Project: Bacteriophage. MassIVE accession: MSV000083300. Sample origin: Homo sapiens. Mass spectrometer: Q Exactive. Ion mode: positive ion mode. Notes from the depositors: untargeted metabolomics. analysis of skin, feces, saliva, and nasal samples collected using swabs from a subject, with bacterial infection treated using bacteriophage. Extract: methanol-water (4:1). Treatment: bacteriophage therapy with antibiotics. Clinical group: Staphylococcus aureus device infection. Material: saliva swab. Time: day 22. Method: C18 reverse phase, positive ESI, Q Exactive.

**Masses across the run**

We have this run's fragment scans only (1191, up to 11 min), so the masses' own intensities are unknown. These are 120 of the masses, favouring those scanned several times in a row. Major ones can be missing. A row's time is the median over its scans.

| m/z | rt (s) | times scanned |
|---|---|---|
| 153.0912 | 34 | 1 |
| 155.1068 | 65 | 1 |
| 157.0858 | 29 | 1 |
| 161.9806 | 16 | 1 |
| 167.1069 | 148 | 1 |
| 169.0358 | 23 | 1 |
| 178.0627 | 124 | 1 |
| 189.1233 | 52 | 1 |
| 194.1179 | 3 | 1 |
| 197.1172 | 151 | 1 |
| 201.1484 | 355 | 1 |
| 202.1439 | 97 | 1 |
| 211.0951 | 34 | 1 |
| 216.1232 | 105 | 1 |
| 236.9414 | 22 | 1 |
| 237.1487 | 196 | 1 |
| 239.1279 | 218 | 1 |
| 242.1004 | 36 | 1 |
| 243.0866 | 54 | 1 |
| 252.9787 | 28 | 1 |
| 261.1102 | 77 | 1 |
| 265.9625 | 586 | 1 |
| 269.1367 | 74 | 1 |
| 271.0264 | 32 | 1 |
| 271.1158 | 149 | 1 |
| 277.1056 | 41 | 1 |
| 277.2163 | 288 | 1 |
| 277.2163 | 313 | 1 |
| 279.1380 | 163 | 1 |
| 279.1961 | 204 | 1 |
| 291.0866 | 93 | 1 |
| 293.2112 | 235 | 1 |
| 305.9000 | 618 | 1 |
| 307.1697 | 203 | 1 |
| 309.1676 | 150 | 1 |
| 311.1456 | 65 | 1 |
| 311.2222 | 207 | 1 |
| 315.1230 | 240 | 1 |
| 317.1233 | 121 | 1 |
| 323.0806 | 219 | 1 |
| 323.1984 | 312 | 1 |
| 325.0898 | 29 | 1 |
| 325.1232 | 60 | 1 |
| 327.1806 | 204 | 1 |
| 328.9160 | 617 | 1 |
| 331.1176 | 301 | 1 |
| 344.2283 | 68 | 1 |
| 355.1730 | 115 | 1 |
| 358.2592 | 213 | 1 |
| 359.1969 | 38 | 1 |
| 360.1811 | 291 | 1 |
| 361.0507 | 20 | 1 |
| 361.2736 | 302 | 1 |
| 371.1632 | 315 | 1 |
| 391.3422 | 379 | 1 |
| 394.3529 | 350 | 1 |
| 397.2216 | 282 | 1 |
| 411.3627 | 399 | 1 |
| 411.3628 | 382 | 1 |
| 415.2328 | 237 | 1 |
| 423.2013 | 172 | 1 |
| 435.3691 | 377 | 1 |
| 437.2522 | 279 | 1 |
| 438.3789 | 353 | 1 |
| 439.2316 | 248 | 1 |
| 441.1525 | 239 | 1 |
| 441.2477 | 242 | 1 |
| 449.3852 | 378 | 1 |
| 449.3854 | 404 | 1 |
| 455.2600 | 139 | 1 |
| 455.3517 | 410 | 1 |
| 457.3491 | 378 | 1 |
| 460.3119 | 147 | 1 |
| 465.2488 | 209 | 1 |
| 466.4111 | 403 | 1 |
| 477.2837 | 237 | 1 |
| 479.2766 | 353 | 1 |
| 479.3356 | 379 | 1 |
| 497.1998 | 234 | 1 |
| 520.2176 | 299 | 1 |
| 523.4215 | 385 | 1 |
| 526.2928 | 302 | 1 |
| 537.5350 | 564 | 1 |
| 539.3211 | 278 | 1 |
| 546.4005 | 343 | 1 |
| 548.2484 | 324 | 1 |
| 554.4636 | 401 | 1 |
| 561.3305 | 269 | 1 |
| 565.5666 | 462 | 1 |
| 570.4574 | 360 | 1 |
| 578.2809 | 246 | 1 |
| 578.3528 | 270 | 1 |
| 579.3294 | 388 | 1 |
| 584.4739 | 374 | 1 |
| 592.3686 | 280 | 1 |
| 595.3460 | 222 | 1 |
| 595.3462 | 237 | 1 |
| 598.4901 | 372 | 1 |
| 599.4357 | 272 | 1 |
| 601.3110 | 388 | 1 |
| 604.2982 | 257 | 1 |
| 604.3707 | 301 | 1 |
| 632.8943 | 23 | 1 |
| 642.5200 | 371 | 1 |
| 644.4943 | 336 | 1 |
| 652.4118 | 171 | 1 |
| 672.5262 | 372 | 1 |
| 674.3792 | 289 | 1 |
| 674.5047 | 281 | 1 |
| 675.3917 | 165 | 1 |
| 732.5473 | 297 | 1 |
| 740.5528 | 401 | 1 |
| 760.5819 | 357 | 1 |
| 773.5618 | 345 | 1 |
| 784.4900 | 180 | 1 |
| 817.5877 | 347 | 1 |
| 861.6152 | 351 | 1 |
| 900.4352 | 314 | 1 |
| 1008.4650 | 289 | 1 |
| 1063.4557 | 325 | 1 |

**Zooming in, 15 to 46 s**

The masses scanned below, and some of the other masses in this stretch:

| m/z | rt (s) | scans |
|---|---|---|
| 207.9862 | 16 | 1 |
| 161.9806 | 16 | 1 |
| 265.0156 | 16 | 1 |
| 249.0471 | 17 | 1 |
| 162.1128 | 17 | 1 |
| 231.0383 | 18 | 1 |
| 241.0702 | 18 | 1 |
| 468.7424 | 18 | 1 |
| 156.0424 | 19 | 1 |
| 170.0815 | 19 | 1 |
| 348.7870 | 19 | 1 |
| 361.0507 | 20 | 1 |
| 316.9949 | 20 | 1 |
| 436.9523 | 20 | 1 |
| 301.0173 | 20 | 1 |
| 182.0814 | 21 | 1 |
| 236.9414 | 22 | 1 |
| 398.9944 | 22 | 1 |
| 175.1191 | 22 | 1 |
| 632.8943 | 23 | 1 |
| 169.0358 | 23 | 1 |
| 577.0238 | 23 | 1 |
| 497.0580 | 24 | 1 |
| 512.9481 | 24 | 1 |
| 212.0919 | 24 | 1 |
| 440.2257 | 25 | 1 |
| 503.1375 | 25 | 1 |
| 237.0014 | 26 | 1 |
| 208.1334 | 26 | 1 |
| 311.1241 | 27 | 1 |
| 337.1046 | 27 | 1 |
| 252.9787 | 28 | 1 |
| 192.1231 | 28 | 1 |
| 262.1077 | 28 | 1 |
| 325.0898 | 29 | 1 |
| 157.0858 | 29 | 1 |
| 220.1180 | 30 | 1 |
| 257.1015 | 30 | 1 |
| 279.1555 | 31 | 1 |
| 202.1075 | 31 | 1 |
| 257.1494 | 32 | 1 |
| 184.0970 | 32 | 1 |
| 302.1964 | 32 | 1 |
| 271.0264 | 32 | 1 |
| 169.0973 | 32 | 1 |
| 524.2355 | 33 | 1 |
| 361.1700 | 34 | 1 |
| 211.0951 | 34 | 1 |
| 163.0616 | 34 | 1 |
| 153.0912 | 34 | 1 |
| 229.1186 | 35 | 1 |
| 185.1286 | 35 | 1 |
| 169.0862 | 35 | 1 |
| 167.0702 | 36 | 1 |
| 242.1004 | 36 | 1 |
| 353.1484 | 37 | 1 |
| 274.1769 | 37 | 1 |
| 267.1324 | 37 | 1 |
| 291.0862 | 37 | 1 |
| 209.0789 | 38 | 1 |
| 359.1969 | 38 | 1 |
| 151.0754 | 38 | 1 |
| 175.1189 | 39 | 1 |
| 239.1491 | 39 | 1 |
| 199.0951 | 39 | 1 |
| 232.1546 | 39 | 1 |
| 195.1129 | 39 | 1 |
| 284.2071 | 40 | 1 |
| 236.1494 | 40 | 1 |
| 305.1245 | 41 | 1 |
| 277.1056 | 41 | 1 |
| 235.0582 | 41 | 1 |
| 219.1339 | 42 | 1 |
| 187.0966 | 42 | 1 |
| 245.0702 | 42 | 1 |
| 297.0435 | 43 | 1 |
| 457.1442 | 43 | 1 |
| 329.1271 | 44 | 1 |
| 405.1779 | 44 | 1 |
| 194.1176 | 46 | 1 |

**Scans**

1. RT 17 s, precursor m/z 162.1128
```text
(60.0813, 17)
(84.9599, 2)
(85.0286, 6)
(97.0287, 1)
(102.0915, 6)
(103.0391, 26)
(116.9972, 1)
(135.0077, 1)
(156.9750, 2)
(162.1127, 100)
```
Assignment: The ion is C7H16NO3+.
Peak formulas, by exact mass:
- 60.0813 C3H10N+
- 85.0286 C4H5O2+
- 102.0915 C5H12NO+
- 103.0391 C4H7O3+
- 162.1127 C7H16NO3+ precursor

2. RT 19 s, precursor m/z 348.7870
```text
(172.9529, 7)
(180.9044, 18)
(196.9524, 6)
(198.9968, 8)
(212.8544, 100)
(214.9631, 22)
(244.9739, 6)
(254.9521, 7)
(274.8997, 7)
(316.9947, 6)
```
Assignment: Likely inorganic or metal-containing ion.

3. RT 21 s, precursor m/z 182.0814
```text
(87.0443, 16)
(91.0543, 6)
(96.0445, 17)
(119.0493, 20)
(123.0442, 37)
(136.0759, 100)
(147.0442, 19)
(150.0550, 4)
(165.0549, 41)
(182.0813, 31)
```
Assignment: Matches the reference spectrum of Tyrosine. Formula C9H11NO3, ion [M+H]+, structure NC(Cc1ccc(O)cc1)C(=O)O. Class: Organic acids and derivatives > Carboxylic acids and derivatives.
Peak formulas, by exact mass:
- 91.0543 C7H7+
- 119.0493 C8H7O+
- 123.0442 C7H7O2+
- 136.0759 C8H10NO+
- 147.0442 C9H7O2+
- 165.0549 C9H9O3+
- 182.0813 C9H12NO3+ precursor

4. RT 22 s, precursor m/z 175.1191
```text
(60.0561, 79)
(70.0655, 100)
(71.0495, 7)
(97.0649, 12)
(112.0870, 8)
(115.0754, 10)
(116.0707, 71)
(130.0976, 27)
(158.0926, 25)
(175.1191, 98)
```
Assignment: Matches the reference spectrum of Arginine. Formula C6H14N4O2, ion [M+H]+, structure N=C(N)NCCCC(N)C(=O)O. Belongs to Carboxylic acids and derivatives.
Peak formulas, by exact mass:
- 70.0655 C4H8N+
- 112.0870 C5H10N3+
- 116.0707 C5H10NO2+ from *CCCC(N)C(=O)O
- 130.0976 C5H12N3O+
- 158.0926 C6H12N3O2+
- 175.1191 C6H15N4O2+ precursor

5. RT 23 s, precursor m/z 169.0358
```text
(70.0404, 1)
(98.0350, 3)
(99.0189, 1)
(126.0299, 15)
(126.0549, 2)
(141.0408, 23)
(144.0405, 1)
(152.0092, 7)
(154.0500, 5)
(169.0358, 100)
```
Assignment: Neutral formula C5H4N4O3 ([M+H]+); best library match Uric acid, SMILES O=c1[nH]c(=O)c2[nH]c(=O)[nH]c2[nH]1. (Organoheterocyclic compounds / Imidazopyrimidines).
Peak formulas, by exact mass:
- 98.0350 C3H4N3O+
- 99.0189 C3H3N2O2+
- 126.0299 C4H4N3O2+
- 141.0408 C4H5N4O2+
- 169.0358 C5H5N4O3+ precursor

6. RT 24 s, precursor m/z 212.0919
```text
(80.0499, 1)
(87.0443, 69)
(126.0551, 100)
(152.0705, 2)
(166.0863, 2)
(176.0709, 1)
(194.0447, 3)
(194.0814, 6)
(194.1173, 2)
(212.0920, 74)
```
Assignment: Likely formula C10H13NO4 ([M+H]+, ion C10H14NO4+).
Peak formulas, by exact mass:
- 87.0443 C4H7O2+
- 126.0551 C6H8NO2+
- 194.0814 C10H12NO3+
- 212.0920 C10H14NO4+ precursor
Possible structures for C10H13NO4 [M+H]+ (probability):
- 4-(3-hydroxy-2-methyl-4-oxo-1-pyridinyl)butanoic acid, Cc1c(O)c(=O)ccn1CCCC(=O)O: 12%
- 4-[5-hydroxy-2-(hydroxymethyl)pyridin-1-ium-1-yl]butanoate, O=C([O-])CCC[n+]1cc(O)ccc1CO: 4%
- something else: 84%

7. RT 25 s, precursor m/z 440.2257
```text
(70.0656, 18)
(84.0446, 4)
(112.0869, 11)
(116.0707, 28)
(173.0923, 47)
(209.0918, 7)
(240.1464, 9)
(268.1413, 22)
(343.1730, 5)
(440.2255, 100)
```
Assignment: Likely formula C18H29N7O6 ([M+H]+, ion C18H30N7O6+). Class: Polypeptides.
Peak formulas, by exact mass:
- 70.0656 C4H8N+
- 84.0446 C4H6NO+
- 112.0869 C5H10N3+
- 116.0707 C5H10NO2+
- 173.0923 C7H13N2O3+
- 209.0918 C10H13N2O3+
- 240.1464 C10H18N5O2+
- 268.1413 C11H18N5O3+
- 343.1730 C13H23N6O5+
- 440.2255 C18H30N7O6+ precursor
Possible structures for C18H29N7O6 [M+H]+ (probability):
- N=C(N)NCCCC(NC(=O)C1CCC(=O)N1)C(=O)NCC(=O)N1CCCC1C(=O)O (in silico): 21%
- something else: 79%

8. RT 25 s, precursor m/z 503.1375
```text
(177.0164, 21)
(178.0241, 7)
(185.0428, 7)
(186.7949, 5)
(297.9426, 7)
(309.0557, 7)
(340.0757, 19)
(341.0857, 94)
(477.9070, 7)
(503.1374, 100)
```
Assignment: Likely formula C19H28O14 ([M+Na]+, ion C19H28NaO14+). Class: Organooxygen compounds.
Peak formulas, by exact mass:
- 177.0164 C7H6NaO4+
- 185.0428 C6H10NaO5+
- 340.0757 C13H17NaO9+•
- 341.0857 C13H18NaO9+
- 503.1374 C19H28NaO14+ precursor
Possible structures for C19H28O14 [M+Na]+ (probability):
- COc1cc(O)cc(OC2OC(CO)C(O)C(O)C2O)c1OC1OC(CO)C(O)C(O)C1O (in silico): 11%
- COc1c(OC2OC(CO)C(O)C(O)C2O)ccc(OC2OC(CO)C(O)C(O)C2O)c1O (in silico): 4%
- COc1cc(OC2OC(CO)C(O)C(O)C2O)cc(O)c1OC1OC(CO)C(O)C(O)C1O (in silico): 4%
- something else: 81%

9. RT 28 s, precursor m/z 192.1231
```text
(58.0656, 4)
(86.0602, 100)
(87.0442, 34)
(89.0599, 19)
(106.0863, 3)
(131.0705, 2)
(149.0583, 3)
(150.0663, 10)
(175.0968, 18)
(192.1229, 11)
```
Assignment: The ion is C8H18NO4+.
Peak formulas, by exact mass:
- 58.0656 C3H8N+
- 86.0602 C4H8NO+
- 87.0442 C4H7O2+
- 89.0599 C4H9O2+
- 175.0968 C8H15O4+
- 192.1229 C8H18NO4+ precursor

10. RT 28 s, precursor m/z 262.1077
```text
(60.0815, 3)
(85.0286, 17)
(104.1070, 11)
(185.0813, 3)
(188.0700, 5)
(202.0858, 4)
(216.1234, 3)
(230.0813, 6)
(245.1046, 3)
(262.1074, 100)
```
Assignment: The ion is C14H16NO4+.
Peak formulas, by exact mass:
- 60.0815 C3H10N+
- 85.0286 C4H5O2+
- 185.0813 C9H13O4+
- 188.0700 C11H10NO2+
- 202.0858 C12H12NO2+
- 230.0813 C13H12NO3+
- 245.1046 C14H15NO3+•
- 262.1074 C14H16NO4+ precursor

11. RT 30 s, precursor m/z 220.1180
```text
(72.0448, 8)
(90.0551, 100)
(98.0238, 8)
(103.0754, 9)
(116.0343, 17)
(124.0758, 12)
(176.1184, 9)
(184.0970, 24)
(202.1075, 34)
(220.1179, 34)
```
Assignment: [M+H]+, C9H17NO5, CC(C)(CO)C(O)C(=O)NCCC(=O)O, pantothenic acid [level 2]. Belongs to Organic oxygen compounds / Organooxygen compounds.
Peak formulas, by exact mass:
- 72.0448 C3H6NO+
- 90.0551 C3H8NO2+
- 98.0238 C4H4NO2+
- 103.0754 C5H11O2+ from *C(O)C(C)(C)CO
- 116.0343 C4H6NO3+ from *C(=O)NCCC(=O)O
- 124.0758 C7H10NO+
- 184.0970 C9H14NO3+
- 202.1075 C9H16NO4+
- 220.1179 C9H18NO5+ precursor

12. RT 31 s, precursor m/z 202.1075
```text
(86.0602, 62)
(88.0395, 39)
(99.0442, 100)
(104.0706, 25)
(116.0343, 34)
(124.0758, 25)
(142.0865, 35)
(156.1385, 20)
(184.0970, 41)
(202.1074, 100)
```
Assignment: Appears at about the same time as scan 11, and the two masses fit one molecule, C9H17NO5, as [M+H]+ there and [M+H-H2O]+ here. So this ion is probably C9H16NO4+.
Peak formulas, by exact mass:
- 86.0602 C4H8NO+
- 88.0395 C3H6NO2+
- 99.0442 C5H7O2+
- 104.0706 C4H10NO2+
- 116.0343 C4H6NO3+
- 124.0758 C7H10NO+
- 142.0865 C7H12NO2+
- 184.0970 C9H14NO3+
- 202.1074 C9H16NO4+ precursor

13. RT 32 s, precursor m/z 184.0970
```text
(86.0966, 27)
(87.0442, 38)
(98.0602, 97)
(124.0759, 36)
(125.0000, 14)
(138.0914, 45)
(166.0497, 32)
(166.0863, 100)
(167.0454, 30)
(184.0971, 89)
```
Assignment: The ion is C9H14NO3+.
Peak formulas, by exact mass:
- 86.0966 C5H12N+
- 87.0442 C4H7O2+
- 98.0602 C5H8NO+
- 124.0759 C7H10NO+
- 138.0914 C8H12NO+
- 166.0863 C9H12NO2+
- 184.0971 C9H14NO3+ precursor

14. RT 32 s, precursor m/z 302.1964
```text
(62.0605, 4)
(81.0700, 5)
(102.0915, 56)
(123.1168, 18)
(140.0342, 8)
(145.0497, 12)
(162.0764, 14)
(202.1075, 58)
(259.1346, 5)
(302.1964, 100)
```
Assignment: Likely formula C15H27NO5 ([M+H]+, ion C15H28NO5+).
Peak formulas, by exact mass:
- 62.0605 C2H8NO+
- 81.0700 C6H9+
- 102.0915 C5H12NO+
- 123.1168 C9H15+
- 140.0342 C6H6NO3+
- 145.0497 C6H9O4+
- 162.0764 C6H12NO4+
- 202.1075 C9H16NO4+
- 302.1964 C15H28NO5+ precursor

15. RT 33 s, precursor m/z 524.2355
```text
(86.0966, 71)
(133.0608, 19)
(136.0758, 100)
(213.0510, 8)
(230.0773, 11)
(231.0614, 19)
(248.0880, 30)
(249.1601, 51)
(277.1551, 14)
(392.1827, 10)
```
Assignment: Likely formula C23H33N5O9 ([M+H]+, ion C23H34N5O9+). Class: Polypeptides.
Peak formulas, by exact mass:
- 86.0966 C5H12N+
- 133.0608 C4H9N2O3+
- 136.0758 C8H10NO+
- 213.0510 C8H9N2O5+
- 230.0773 C8H12N3O5+
- 231.0614 C8H11N2O6+
- 248.0880 C8H14N3O6+
- 249.1601 C14H21N2O2+
- 277.1551 C15H21N2O3+
- 392.1827 C19H26N3O6+

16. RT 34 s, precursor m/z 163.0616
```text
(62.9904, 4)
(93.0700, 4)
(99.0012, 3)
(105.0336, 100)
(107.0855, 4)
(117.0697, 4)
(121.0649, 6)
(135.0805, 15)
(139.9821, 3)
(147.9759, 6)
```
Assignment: Likely formula C7H6N4O ([M+H]+, ion C7H7N4O+).

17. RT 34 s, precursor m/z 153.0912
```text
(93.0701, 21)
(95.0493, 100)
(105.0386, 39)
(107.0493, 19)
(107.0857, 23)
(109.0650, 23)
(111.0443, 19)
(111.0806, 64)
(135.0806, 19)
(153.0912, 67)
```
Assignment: The ion is C9H13O2+.
Peak formulas, by exact mass:
- 93.0701 C7H9+
- 95.0493 C6H7O+
- 107.0493 C7H7O+
- 107.0857 C8H11+
- 109.0650 C7H9O+
- 111.0443 C6H7O2+
- 111.0806 C7H11O+
- 135.0806 C9H11O+
- 153.0912 C9H13O2+ precursor

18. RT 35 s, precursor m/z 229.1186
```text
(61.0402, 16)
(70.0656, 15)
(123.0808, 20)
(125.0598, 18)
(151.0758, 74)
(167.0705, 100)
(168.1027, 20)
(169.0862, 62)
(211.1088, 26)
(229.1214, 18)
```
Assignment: The ion is C10H17N2O4+.
Peak formulas, by exact mass:
- 70.0656 C4H8N+
- 123.0808 C8H11O+
- 125.0598 C7H9O2+
- 151.0758 C9H11O2+
- 167.0705 C9H11O3+
- 168.1027 C9H14NO2+
- 169.0862 C9H13O3+
- 211.1088 C10H15N2O3+

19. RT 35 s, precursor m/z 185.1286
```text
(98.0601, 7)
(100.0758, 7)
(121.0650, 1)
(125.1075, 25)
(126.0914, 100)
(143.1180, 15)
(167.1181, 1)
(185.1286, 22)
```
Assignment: The ion is C9H17N2O2+. Class: Pyrrolidines.
Peak formulas, by exact mass:
- 98.0601 C5H8NO+
- 100.0758 C5H10NO+
- 125.1075 C7H13N2+
- 126.0914 C7H12NO+
- 143.1180 C7H15N2O+
- 185.1286 C9H17N2O2+ precursor

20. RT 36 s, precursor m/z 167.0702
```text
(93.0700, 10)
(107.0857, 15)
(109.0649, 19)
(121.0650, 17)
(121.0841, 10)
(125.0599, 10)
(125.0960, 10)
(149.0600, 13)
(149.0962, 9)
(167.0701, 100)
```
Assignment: The ion is C9H11O3+.
Peak formulas, by exact mass:
- 93.0700 C7H9+
- 109.0649 C7H9O+
- 121.0650 C8H9O+
- 125.0599 C7H9O2+
- 149.0600 C9H9O2+
- 167.0701 C9H11O3+ precursor

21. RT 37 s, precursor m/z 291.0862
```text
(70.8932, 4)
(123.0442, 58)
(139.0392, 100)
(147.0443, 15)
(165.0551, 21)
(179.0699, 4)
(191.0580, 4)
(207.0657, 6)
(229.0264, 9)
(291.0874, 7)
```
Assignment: Putatively epicatechin (C15H14O6, [M+H]+): Oc1cc(O)c2c(c1)OC(c1ccc(O)c(O)c1)C(O)C2 The isomer 3`,4,4`,5,7-Pentahydroxyflavan (Oc1cc(O)c2c(c1)OC(c1ccc(O)c(O)c1)CC2O) fits about as well. Class: Flavonoids.
Peak formulas, by exact mass:
- 123.0442 C7H7O2+
- 139.0392 C7H7O3+
- 147.0443 C9H7O2+
- 165.0551 C9H9O3+
- 179.0699 C10H11O3+
- 207.0657 C11H11O4+
- 291.0874 C15H15O6+ precursor

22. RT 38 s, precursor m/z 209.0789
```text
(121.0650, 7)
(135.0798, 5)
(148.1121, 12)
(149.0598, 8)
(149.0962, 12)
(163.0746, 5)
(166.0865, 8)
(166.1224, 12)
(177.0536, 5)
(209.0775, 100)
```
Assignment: Losses from the precursor: CH4O to 177.0536, CH2O2 to 163.0746.

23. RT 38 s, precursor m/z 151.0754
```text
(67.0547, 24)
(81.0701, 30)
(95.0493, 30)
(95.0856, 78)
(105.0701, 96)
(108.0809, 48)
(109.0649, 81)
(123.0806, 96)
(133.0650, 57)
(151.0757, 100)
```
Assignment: The ion is C9H11O2+.
Peak formulas, by exact mass:
- 67.0547 C5H7+
- 81.0701 C6H9+
- 95.0493 C6H7O+
- 95.0856 C7H11+
- 105.0701 C8H9+
- 109.0649 C7H9O+
- 123.0806 C8H11O+
- 133.0650 C9H9O+
- 151.0757 C9H11O2+ precursor

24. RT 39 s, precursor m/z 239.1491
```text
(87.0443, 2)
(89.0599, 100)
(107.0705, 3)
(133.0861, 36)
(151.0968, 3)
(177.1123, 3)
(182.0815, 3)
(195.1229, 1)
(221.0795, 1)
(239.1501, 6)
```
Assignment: The ion is C10H23O6+. Class: Organooxygen compounds. May be an in-source fragment.
Peak formulas, by exact mass:
- 89.0599 C4H9O2+
- 133.0861 C6H13O3+
- 239.1501 C10H23O6+ precursor

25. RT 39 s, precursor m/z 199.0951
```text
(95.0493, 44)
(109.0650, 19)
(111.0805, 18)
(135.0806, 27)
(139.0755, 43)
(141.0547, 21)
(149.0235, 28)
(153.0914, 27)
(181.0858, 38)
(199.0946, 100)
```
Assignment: Losses from the precursor: H2O to 181.0858. Small ions: 153.0914 C9H13O2+, 141.0547 C7H9O3+, 139.0755 C8H11O2+, 135.0806 C9H11O+, 111.0805 C7H11O+, 109.0650 C7H9O+, 95.0493 C6H7O+.

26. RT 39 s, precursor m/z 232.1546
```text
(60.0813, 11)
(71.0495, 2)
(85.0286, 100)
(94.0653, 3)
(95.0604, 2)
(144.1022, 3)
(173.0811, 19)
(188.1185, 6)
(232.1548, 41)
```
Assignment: The ion is C11H22NO4+. Class: Fatty Acyls.
Peak formulas, by exact mass:
- 60.0813 C3H10N+
- 85.0286 C4H5O2+
- 173.0811 C8H13O4+
- 232.1548 C11H22NO4+ precursor

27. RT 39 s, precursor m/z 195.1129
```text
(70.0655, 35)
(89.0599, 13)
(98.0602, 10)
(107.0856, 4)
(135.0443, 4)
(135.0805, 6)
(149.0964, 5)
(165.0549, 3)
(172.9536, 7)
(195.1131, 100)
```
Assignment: Likely formula C10H14N2O2 ([M+H]+, ion C10H15N2O2+).
Peak formulas, by exact mass:
- 70.0655 C4H8N+
- 98.0602 C5H8NO+
- 107.0856 C8H11+
- 135.0443 C8H7O2+
- 135.0805 C9H11O+
- 195.1131 C10H15N2O2+ precursor
Possible structures for C10H14N2O2 [M+H]+ (probability):
- O=C1C2CCCN2C(=O)C2CCCN12: 41%
- C=CCC1NC(=O)C2CCCN2C1=O: 6%
- something else: 53%

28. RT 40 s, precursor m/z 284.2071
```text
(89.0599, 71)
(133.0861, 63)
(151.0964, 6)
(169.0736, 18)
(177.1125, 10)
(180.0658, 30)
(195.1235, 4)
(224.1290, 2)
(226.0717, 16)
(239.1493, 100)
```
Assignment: Tentatively 3,6,9,12,15-Pentaoxaheptadecan-1-ol, CCOCCOCCOCCOCCOCCO (C12H26O6, [M+NH4]+). Class: Organooxygen compounds.
Peak formulas, by exact mass:
- 89.0599 C4H9O2+
- 133.0861 C6H13O3+
- 151.0964 C6H15O4+
- 239.1493 C10H23O6+
Possible structures for C12H26O6 [M+NH4]+ (probability):
- 3,6,9,12,15-Pentaoxaheptadecan-1-ol, CCOCCOCCOCCOCCOCCO: 52%
- something else: 48%

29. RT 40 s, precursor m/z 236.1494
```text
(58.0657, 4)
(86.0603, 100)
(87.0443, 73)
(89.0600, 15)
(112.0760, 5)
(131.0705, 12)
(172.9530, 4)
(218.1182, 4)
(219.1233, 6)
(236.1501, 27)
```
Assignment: The ion is C10H22NO5+.
Peak formulas, by exact mass:
- 58.0657 C3H8N+
- 86.0603 C4H8NO+
- 87.0443 C4H7O2+
- 89.0600 C4H9O2+
- 112.0760 C6H10NO+
- 131.0705 C6H11O3+
- 219.1233 C10H19O5+
- 236.1501 C10H22NO5+ precursor

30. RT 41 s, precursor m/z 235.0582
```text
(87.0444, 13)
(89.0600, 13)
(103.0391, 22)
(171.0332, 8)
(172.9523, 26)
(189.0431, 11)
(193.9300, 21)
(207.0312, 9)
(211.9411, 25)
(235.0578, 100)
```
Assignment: Small ions: 103.0391 C4H7O3+, 89.0600 C4H9O2+, 87.0444 C4H7O2+.

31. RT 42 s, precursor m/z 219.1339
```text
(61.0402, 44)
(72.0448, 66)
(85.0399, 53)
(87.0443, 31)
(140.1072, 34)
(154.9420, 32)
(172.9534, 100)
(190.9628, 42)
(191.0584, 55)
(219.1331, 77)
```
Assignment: Likely formula C9H18N2O4 ([M+H]+, ion C9H19N2O4+).

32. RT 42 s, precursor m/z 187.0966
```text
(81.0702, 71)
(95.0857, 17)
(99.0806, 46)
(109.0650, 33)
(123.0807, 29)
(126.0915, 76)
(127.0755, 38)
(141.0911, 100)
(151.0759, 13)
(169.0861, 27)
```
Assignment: Likely formula C9H14O4 ([M+H]+, ion C9H15O4+).
Peak formulas, by exact mass:
- 81.0702 C6H9+
- 95.0857 C7H11+
- 99.0806 C6H11O+
- 109.0650 C7H9O+
- 123.0807 C8H11O+
- 127.0755 C7H11O2+
- 141.0911 C8H13O2+
- 151.0759 C9H11O2+
- 169.0861 C9H13O3+

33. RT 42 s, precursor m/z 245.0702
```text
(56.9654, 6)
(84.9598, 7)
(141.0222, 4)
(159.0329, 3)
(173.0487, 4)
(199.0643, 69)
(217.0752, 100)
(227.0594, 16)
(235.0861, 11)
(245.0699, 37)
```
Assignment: Likely metal adduct ion.

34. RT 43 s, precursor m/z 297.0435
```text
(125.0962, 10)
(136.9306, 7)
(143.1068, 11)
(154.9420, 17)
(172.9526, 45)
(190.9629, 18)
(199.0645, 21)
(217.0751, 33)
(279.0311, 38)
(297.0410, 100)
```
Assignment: No confident match or formula.

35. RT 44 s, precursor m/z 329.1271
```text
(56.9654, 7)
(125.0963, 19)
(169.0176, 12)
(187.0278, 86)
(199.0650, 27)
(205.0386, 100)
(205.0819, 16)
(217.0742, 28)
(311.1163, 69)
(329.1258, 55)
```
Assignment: Losses from the precursor: H2O to 311.1163. Small ions: 125.0963 C8H13O+.

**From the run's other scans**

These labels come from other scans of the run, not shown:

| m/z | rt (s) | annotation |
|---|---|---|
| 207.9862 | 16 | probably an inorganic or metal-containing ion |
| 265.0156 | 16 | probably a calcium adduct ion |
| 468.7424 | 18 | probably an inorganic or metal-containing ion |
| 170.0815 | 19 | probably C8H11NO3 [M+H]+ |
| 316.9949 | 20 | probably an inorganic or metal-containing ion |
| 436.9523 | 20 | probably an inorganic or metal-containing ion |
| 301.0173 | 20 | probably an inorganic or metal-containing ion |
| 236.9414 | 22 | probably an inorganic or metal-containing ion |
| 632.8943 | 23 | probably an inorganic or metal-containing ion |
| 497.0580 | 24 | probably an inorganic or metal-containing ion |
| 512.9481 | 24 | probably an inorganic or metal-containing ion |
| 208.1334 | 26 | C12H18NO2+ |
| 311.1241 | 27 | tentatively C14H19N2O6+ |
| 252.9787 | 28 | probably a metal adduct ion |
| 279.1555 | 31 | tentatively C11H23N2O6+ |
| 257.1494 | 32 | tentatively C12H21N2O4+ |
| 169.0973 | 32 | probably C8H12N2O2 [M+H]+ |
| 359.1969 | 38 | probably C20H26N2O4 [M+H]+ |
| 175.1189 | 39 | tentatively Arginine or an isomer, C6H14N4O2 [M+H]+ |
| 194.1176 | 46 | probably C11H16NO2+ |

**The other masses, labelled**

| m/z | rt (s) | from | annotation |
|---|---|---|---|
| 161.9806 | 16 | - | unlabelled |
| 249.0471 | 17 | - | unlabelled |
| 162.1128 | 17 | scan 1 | C7H16NO3+ |
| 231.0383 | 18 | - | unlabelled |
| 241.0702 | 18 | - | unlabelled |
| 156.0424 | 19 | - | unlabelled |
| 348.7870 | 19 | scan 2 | probably an inorganic or metal-containing ion |
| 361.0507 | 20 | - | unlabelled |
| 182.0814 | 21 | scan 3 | putatively Tyrosine, C9H11NO3 [M+H]+ |
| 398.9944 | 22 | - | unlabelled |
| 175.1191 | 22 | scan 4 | putatively Arginine, C6H14N4O2 [M+H]+ |
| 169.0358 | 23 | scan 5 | putatively Uric acid, C5H4N4O3 [M+H]+ |
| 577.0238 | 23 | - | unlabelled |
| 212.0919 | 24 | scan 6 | probably C10H13NO4 [M+H]+ |
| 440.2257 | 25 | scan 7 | probably C18H29N7O6 [M+H]+ |
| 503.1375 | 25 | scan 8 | probably C19H28O14 [M+Na]+ |
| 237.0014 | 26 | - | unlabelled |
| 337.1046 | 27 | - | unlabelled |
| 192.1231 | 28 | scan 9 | C8H18NO4+ |
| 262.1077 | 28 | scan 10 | C14H16NO4+ |
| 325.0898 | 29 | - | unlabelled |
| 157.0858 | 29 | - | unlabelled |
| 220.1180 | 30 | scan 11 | putatively pantothenic acid, C9H17NO5 [M+H]+ |
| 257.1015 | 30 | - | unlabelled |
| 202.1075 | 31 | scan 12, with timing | probably [M+H-H2O]+ of the molecule that gives 220.1180 (putatively pantothenic acid) |
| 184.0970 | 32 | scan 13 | C9H14NO3+ |
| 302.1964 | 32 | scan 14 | probably C15H27NO5 [M+H]+ |
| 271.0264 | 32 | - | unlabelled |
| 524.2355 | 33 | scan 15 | probably C23H33N5O9 [M+H]+ |
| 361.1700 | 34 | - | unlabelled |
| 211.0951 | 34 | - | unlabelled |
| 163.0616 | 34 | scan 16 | probably C7H6N4O [M+H]+ |
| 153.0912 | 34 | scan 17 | C9H13O2+ |
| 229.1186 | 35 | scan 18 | C10H17N2O4+ |
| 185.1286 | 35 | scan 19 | C9H17N2O2+ |
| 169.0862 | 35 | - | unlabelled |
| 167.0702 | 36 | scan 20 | C9H11O3+ |
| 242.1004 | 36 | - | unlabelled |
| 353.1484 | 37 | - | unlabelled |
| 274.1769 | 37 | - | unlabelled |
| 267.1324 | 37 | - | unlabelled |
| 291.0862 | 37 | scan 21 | putatively epicatechin or an isomer, C15H14O6 [M+H]+ |
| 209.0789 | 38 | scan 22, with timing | probably [M+Na]+ of the molecule that gives 187.0966 (C9H14O4) |
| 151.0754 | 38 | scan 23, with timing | probably [M+H-2H2O]+ of the molecule that gives 187.0966 (C9H14O4) |
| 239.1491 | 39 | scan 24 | C10H23O6+ |
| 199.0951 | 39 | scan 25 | unlabelled |
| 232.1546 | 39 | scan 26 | C11H22NO4+ |
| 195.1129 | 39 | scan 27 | probably C10H14N2O2 [M+H]+ |
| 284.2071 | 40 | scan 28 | tentatively 3,6,9,12,15-Pentaoxaheptadecan-1-ol, C12H26O6 [M+NH4]+, usually a lab contaminant |
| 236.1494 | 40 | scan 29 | C10H22NO5+ |
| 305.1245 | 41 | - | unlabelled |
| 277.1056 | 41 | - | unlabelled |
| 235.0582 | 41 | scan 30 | unlabelled |
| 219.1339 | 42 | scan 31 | probably C9H18N2O4 [M+H]+ |
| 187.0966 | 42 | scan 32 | probably C9H14O4 [M+H]+ |
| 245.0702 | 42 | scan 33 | probably a metal adduct ion |
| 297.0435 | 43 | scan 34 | unlabelled |
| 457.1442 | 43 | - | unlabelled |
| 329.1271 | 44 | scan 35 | unlabelled |
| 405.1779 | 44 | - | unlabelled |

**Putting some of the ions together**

- At 30 s, 2 masses probably come from one molecule, putatively pantothenic acid (C9H17NO5): 220.1180 [M+H]+ and 202.1075 [M+H-H2O]+.
- At 42 s, 3 masses probably come from one molecule, C9H14O4: 187.0966 [M+H]+, 209.0789 [M+Na]+ and 151.0754 [M+H-2H2O]+.